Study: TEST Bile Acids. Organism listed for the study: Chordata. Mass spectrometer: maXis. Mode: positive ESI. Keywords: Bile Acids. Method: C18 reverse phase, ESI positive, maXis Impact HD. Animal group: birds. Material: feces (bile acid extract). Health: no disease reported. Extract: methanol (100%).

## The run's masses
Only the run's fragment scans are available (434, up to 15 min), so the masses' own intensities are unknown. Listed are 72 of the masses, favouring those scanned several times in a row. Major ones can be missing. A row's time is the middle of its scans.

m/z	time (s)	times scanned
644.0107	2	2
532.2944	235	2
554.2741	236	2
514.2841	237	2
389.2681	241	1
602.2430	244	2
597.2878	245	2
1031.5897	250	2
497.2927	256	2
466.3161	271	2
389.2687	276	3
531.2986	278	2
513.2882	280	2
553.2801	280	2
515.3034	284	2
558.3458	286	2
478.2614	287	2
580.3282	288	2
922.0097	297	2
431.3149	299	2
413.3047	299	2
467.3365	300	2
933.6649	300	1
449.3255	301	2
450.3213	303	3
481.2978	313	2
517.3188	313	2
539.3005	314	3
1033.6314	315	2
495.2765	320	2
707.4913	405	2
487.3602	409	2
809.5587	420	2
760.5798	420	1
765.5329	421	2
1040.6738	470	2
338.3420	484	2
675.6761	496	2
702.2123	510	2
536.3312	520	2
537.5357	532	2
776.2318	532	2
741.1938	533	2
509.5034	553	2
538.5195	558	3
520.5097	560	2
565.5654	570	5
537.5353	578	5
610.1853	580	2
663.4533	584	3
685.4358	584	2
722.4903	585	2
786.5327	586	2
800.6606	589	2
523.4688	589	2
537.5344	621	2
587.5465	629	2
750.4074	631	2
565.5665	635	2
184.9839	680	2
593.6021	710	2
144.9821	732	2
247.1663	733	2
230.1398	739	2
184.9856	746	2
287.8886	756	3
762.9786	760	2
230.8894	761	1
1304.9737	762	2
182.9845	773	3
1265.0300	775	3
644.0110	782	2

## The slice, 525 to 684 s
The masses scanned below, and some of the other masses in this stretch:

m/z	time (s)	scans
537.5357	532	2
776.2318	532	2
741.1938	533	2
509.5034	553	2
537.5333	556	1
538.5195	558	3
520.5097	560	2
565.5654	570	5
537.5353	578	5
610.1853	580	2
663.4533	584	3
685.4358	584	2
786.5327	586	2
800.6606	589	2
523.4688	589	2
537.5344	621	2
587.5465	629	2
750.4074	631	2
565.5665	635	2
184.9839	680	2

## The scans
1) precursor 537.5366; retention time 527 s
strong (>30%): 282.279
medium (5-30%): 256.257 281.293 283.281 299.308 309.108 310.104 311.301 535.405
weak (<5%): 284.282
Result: [M+H]+ of C34H68N2O2; a weak lead is N-[2-(hexadecanoylamino)ethyl]hexadecanamide, CCCCCCCCCCCCCCCC(=O)NCCNC(=O)CCCCCCCCCCCCCCC or something close to it. This scan alone may not settle the call. Confidence 0.54.
Peak assignments: 282.279: C18H36NO+

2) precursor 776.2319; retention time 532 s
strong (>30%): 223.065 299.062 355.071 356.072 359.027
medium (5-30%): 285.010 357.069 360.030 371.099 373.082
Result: Likely siloxane background ion. Confidence 0.95.

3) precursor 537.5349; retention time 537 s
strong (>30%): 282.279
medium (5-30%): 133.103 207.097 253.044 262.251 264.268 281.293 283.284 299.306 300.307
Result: Ion C34H69N2O2+, likely [M+H]+ of C34H68N2O2; structure open. This scan alone may not settle the call. Confidence 0.92.
Peak assignments: 264.268: C18H34N+; 282.279: C18H36NO+; 299.306: C18H39N2O+
Chance of each structure for C34H68N2O2 [M+H]+: N-[2-(hexadecanoylamino)ethyl]hexadecanamide, CCCCCCCCCCCCCCCC(=O)NCCNC(=O)CCCCCCCCCCCCCCC (0.41); 2-hexyl-N-[2-(2-hexyldecanoylamino)ethyl]decanamide, CCCCCCCCC(CCCCCC)C(=O)NCCNC(=O)C(CCCCCC)CCCCCCCC (0.04); not listed (0.55)

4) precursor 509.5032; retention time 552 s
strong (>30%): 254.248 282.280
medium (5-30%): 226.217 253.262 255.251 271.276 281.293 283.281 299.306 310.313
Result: Ranked ion formulas (unconfirmed): C32H65N2O2+ 0.39.

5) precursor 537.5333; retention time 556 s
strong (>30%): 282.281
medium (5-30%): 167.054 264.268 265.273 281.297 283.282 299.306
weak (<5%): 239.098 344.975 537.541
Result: Ion formula probably C34H69N2O2+. This scan alone may not settle the call.

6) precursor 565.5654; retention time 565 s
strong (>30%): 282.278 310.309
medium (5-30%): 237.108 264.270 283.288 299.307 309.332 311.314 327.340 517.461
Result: The ion is C36H73N2O2+. This scan alone may not settle the call.

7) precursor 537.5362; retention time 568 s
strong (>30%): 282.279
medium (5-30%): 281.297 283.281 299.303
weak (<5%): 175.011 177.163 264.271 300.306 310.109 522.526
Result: [M+H]+ of C34H68N2O2; a weak lead is N-[2-(hexadecanoylamino)ethyl]hexadecanamide, CCCCCCCCCCCCCCCC(=O)NCCNC(=O)CCCCCCCCCCCCCCC or something close to it. Confidence 0.66. Likely class: Fatty Acyls. This scan alone may not settle the call.
Peak assignments: 282.279: C18H36NO+

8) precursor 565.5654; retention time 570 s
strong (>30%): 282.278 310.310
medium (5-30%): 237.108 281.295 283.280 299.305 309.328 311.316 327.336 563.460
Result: Likely N-[2-(hexadecanoylamino)ethyl]octadecanamide, CCCCCCCCCCCCCCCCCC(=O)NCCNC(=O)CCCCCCCCCCCCCCC or a close isomer (C36H72N2O2, [M+H]+). Confidence 0.73. Likely class: Fatty Acyls. This scan alone may not settle the call.
Peak assignments: 281.295: C18H37N2+; 282.278: C18H36NO+; 299.305: C18H39N2O+; 310.310: C20H40NO+; 327.336: C20H43N2O+

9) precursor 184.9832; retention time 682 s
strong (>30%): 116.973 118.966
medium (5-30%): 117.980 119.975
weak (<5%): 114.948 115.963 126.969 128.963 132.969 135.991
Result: Likely inorganic or metal-containing ion. Confidence 0.80.

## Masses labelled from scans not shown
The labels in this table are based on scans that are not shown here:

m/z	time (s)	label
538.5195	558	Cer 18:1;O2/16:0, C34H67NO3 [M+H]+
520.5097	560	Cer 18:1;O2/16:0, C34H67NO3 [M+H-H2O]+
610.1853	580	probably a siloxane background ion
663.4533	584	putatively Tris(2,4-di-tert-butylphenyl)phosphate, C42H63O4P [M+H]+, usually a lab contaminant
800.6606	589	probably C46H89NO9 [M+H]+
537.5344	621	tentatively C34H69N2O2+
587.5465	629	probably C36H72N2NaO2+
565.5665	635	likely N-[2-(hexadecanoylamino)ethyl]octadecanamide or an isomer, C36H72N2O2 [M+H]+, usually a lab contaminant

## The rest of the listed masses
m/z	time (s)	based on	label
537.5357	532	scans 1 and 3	tentatively N-[2-(hexadecanoylamino)ethyl]hexadecanamide or an isomer, C34H68N2O2 [M+H]+, usually a lab contaminant
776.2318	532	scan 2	probably a siloxane background ion
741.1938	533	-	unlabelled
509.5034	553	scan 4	unlabelled
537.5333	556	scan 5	tentatively C34H69N2O2+
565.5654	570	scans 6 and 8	likely N-[2-(hexadecanoylamino)ethyl]octadecanamide or an isomer, C36H72N2O2 [M+H]+, usually a lab contaminant
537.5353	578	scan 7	tentatively N-[2-(hexadecanoylamino)ethyl]hexadecanamide or an isomer, C34H68N2O2 [M+H]+, usually a lab contaminant
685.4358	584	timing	probably [M+Na]+ of the molecule that gives 663.4533 (putatively Tris(2,4-di-tert-butylphenyl)phosphate), usually a lab contaminant
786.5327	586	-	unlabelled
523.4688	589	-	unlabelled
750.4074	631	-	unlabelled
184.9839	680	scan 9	probably an inorganic or metal-containing ion

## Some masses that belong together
- At 584 s, 2 masses probably come from one molecule, putatively Tris(2,4-di-tert-butylphenyl)phosphate (C42H63O4P), usually a lab contaminant: 663.4533 [M+H]+ and 685.4358 [M+Na]+.